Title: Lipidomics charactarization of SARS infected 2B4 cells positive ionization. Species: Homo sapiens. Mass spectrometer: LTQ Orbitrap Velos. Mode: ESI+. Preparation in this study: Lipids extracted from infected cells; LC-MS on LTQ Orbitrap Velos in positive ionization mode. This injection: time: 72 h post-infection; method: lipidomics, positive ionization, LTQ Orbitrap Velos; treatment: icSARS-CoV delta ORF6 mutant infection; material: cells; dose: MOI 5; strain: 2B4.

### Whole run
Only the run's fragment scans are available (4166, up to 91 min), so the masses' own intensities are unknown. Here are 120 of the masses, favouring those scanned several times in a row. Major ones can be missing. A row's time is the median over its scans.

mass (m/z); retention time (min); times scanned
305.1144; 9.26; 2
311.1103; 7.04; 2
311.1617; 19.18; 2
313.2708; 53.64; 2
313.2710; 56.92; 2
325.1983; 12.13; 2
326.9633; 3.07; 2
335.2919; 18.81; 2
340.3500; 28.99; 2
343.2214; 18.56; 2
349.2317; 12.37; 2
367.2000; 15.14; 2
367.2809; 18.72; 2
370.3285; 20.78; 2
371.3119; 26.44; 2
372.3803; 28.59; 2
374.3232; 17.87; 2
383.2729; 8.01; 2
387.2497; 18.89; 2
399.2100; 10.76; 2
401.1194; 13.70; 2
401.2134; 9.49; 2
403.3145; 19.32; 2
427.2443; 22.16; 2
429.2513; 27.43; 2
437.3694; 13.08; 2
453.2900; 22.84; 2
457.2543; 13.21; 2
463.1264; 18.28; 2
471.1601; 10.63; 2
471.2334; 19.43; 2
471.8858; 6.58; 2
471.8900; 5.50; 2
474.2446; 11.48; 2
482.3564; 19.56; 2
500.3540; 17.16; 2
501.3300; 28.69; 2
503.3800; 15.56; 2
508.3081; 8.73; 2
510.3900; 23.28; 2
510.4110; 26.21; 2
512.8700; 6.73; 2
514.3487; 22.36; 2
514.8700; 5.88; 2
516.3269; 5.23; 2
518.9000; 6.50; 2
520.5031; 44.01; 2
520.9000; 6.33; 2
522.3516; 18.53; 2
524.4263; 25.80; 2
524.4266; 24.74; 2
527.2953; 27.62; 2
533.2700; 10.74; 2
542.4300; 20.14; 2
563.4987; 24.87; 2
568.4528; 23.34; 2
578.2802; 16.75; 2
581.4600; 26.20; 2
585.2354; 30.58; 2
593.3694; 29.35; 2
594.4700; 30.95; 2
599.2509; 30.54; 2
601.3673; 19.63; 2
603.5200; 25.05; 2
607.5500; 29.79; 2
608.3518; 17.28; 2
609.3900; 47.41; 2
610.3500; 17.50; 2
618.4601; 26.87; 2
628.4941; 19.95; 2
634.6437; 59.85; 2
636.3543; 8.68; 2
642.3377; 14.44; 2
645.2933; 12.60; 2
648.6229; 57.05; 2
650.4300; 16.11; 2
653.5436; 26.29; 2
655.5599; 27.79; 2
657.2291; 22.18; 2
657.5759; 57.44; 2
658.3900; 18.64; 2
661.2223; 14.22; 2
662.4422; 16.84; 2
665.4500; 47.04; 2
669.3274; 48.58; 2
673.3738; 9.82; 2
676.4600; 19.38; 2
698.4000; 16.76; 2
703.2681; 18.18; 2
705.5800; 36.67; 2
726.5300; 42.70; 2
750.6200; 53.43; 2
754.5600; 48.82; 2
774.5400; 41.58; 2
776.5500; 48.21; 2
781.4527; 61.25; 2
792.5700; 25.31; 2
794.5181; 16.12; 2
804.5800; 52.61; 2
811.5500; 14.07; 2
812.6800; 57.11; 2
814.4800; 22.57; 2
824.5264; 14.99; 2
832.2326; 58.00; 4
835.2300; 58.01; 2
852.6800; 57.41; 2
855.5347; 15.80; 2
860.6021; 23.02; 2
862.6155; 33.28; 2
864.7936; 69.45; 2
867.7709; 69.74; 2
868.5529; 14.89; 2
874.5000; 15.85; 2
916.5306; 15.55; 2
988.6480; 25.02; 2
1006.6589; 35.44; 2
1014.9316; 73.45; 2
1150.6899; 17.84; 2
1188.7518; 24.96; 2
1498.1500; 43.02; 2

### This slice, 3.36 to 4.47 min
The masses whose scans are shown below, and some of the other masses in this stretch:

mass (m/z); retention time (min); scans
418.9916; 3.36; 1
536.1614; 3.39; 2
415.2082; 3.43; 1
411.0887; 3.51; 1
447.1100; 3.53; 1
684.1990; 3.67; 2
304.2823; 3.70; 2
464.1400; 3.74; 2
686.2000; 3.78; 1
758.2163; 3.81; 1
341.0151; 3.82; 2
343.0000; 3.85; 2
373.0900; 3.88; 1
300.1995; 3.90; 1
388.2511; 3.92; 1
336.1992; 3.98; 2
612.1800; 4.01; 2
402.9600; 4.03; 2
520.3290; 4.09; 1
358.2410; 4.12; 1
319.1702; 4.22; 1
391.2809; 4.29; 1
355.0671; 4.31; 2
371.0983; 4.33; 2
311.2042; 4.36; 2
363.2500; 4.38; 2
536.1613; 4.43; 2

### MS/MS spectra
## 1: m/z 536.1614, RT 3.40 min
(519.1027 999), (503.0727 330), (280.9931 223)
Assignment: Reads as siloxane background ion. This scan alone may not settle the call.

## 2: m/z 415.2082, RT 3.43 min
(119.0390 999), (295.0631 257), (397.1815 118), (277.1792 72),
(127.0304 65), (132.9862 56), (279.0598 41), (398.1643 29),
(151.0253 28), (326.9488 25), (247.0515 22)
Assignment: Ion formula probably C24H31O6+. This scan alone may not settle the call. Some main peaks are unassigned, so the spectrum may be mixed.

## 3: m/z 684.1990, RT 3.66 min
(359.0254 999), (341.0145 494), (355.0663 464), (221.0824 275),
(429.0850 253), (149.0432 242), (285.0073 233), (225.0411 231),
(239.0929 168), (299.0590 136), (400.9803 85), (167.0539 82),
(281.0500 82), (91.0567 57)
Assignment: Reads as siloxane background ion.

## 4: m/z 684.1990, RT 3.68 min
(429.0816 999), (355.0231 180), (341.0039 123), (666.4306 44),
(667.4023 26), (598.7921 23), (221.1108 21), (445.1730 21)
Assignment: Reads as siloxane background ion. This scan alone may not settle the call.

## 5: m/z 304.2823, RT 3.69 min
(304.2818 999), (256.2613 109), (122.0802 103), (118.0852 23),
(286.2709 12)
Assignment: Tentatively N,N-bis(2-hydroxyethyl)tridecan-1-amine oxide, CCCCCCCCCCCCC[N+]([O-])(CCO)CCO or a related isomer (C17H37NO3, [M+H]+). Likely class: Organonitrogen compounds.
Ranked candidates for C17H37NO3 [M+H]+: 0.39 N,N-bis(2-hydroxyethyl)tridecan-1-amine oxide, CCCCCCCCCCCCC[N+]([O-])(CCO)CCO | 0.61 not listed
Fragment ions: 118.0852: C5H12NO2+ | 122.0802: C4H12NO3+ | 256.2613: C16H34NO+ (CH4O2 lost) | 286.2709: C17H36NO2+ (H2O lost) | 304.2818: C17H38NO3+ precursor

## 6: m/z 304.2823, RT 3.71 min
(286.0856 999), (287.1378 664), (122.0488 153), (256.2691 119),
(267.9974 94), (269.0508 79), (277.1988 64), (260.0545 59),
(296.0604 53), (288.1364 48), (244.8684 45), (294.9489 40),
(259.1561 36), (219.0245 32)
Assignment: Composition C17H38NO3+; not identified further. This scan alone may not settle the call. Some main peaks are unassigned, so the spectrum may be mixed.

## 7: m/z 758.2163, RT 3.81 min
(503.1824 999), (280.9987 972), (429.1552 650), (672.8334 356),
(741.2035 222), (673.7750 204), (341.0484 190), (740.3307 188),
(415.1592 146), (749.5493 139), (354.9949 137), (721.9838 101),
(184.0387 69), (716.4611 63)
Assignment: Reads as siloxane background ion. This scan alone may not settle the call.

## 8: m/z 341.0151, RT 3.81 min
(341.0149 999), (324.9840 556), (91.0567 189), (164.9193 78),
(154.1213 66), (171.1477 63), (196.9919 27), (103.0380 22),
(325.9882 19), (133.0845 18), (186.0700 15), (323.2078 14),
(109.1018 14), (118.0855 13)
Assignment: Reads as inorganic or metal-containing ion.

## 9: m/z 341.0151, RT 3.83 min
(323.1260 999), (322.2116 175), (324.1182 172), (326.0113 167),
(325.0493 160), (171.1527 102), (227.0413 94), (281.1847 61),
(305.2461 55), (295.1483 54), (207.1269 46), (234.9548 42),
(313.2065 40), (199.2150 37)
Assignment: Reads as inorganic or metal-containing ion. This scan alone may not settle the call.

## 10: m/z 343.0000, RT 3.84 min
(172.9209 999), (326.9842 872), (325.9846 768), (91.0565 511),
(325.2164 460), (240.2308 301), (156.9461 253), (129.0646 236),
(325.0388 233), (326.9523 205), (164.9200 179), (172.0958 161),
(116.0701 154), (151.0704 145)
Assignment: By mass alone: 129.0646 C5H9N2O2+, 116.0701 C5H10NO2+.

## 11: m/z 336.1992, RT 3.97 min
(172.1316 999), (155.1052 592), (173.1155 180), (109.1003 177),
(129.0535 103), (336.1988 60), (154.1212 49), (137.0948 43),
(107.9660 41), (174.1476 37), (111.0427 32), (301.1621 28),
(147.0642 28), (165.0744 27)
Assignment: Candidate ion formulas, none certain: C15H30NO7+ 0.81. If C15H30NO7+: assigned product ions: 173.1155 C9H17O3+, 172.1316 C9H18NO2+, 155.1052 C9H15O2+, 154.1212 C9H16NO+, 137.0948 C9H13O+, 129.0535 C6H9O3+, 109.1003 C8H13+.

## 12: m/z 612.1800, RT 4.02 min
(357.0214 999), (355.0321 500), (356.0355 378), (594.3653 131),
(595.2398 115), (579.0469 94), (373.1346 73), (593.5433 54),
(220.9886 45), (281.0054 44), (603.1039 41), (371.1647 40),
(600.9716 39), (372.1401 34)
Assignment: Reads as siloxane background ion. This scan alone may not settle the call.

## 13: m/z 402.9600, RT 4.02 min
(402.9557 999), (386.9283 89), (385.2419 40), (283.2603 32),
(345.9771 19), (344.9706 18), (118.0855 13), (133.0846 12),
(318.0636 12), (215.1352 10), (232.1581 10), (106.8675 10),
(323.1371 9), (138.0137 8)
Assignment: Reads as inorganic or metal-containing ion. This scan alone may not settle the call.

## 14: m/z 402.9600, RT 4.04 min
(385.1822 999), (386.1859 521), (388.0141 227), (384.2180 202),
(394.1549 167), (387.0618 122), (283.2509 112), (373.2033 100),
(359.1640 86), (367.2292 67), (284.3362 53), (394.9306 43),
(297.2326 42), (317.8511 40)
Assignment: Reads as inorganic or metal-containing ion. This scan alone may not settle the call.

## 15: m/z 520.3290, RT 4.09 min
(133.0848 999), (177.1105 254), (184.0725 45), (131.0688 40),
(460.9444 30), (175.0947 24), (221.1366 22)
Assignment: Likely undecaethylene glycol, OCCOCCOCCOCCOCCOCCOCCOCCOCCOCCOCCO (C22H46O12, [M+NH4]+). Likely class: Organooxygen compounds.
Ranked candidates for C22H46O12 [M+NH4]+: 0.87 undecaethylene glycol, OCCOCCOCCOCCOCCOCCOCCOCCOCCOCCOCCO | 0.13 not listed
Fragment ions: 133.0848: C6H13O3+ | 177.1105: C8H17O4+

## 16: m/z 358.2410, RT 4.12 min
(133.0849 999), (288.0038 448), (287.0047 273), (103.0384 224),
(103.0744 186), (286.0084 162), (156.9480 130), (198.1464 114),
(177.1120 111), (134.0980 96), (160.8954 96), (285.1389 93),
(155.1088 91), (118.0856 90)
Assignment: By mass alone: 133.0849 C6H13O3+, 118.0856 C5H12NO2+, 103.0744 C5H11O2+, 103.0384 C4H7O3+. Commonly read as 133.0849 (polyethylene glycol unit), though other structures fit.

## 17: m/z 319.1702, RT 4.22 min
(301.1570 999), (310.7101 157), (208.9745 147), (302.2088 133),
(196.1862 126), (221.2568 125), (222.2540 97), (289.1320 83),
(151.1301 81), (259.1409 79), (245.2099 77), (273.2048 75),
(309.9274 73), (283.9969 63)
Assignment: Ion formula probably C13H28NaO7+. Another ion of the same compound would help confirm this.

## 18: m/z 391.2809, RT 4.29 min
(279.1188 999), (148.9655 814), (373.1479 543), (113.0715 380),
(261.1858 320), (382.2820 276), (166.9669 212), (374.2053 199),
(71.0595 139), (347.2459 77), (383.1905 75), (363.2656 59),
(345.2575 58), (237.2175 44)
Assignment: Ion formula probably C24H39O4+. This scan alone may not settle the call. Some main peaks are unassigned, so the spectrum may be mixed.

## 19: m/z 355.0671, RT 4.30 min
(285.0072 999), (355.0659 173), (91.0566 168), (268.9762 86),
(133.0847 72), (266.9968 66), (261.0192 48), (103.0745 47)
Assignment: Reads as siloxane background ion.

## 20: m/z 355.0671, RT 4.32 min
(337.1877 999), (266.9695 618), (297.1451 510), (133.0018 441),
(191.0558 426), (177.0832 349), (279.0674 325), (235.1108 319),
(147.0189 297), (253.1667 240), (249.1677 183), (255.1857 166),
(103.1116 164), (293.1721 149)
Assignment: Reads as siloxane background ion. This scan alone may not settle the call.

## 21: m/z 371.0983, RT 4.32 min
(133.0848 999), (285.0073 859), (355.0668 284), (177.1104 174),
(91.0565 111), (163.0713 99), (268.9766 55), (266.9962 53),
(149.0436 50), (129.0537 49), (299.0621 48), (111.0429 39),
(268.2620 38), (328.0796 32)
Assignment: Reads as siloxane background ion.

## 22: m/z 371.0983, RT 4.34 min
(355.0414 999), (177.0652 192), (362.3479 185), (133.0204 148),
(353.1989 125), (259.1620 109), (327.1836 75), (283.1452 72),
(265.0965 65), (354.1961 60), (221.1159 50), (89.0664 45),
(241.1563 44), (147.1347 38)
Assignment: Reads as siloxane background ion. This scan alone may not settle the call.

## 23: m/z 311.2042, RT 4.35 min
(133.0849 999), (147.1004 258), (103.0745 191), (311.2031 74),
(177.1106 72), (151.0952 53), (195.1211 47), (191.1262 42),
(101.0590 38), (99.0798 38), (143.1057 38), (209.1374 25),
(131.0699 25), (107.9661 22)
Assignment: Likely formula C14H30O7 ([M+H]+, ion C14H31O7+). Likely class: Organooxygen compounds.
Ranked candidates for C14H30O7 [M+H]+: 0.24 COCCOCCOCCOCCOCCOCCOC | 0.06 OCCCOCCOCCOCCOCCOCCCO | 0.03 CC(O)COC(C)COCCOCCOCCOCCO (in silico) | 0.03 CC(O)COCCOCCOCCOCCOCC(C)O (in silico) | 0.64 not listed
Fragment ions: 103.0745: C5H11O2+ | 133.0849: C6H13O3+ | 147.1004: C7H15O3+ | 151.0952: C6H15O4+ | 177.1106: C8H17O4+ | 191.1262: C9H19O4+ | 195.1211: C8H19O5+ | 311.2031: C14H31O7+ precursor

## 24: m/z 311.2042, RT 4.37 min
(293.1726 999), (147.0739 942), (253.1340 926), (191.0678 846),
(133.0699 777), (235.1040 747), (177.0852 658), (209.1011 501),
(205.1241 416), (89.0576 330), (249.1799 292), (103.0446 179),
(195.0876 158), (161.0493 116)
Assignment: Ion formula probably C14H31O7+. This scan alone may not settle the call. Some main peaks are unassigned, so the spectrum may be mixed.

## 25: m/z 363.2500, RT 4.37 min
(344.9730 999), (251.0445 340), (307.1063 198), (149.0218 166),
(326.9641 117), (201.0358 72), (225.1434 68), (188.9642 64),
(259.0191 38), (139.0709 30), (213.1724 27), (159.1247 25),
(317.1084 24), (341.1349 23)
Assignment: Ion formula probably C22H35O4+. Some main peaks are unassigned, so the spectrum may be mixed.

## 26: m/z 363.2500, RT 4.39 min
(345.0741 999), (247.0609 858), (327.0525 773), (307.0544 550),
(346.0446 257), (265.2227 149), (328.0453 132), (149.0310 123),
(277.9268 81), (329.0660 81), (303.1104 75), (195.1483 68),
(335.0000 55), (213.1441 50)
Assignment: Ion formula probably C22H35O4+. This scan alone may not settle the call. Some main peaks are unassigned, so the spectrum may be mixed.

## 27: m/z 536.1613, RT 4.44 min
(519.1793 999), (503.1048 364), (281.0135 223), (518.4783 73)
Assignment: Reads as siloxane background ion. This scan alone may not settle the call.

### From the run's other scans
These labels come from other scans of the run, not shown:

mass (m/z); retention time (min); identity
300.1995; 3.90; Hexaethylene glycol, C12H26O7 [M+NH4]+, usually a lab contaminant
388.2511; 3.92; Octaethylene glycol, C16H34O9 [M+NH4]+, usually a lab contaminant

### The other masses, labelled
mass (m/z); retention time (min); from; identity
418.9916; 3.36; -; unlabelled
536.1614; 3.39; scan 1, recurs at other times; probably a siloxane background ion (perhaps background, or a peak's tail)
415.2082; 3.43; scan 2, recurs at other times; tentatively C24H31O6+ (the spectrum may be mixed) (perhaps background, or a peak's tail)
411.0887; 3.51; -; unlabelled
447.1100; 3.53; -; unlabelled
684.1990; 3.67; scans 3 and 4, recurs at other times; probably a siloxane background ion (perhaps background, or a peak's tail)
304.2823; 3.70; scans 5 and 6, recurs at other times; tentatively N,N-bis(2-hydroxyethyl)tridecan-1-amine oxide or an isomer, C17H37NO3 [M+H]+, usually a lab contaminant (perhaps background, or a peak's tail)
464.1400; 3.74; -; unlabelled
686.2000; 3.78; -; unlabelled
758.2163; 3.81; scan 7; probably a siloxane background ion
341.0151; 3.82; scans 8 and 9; probably an inorganic or metal-containing ion
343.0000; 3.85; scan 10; unlabelled
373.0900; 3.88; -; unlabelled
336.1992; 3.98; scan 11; unlabelled
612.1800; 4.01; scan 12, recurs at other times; probably a siloxane background ion (perhaps background, or a peak's tail)
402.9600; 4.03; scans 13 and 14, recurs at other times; probably an inorganic or metal-containing ion (perhaps background, or a peak's tail)
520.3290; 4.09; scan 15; likely undecaethylene glycol, C22H46O12 [M+NH4]+, usually a lab contaminant
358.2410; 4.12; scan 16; unlabelled
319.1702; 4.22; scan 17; tentatively C13H28NaO7+
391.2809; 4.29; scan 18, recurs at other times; tentatively C24H39O4+ (the spectrum may be mixed) (perhaps background, or a peak's tail)
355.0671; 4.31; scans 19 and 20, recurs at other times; probably a siloxane background ion (perhaps background, or a peak's tail)
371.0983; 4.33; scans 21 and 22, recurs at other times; probably a siloxane background ion (perhaps background, or a peak's tail)
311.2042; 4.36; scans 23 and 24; probably C14H30O7 [M+H]+
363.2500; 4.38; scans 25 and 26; tentatively C22H35O4+ (the spectrum may be mixed)
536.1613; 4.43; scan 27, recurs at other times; probably a siloxane background ion (perhaps background, or a peak's tail)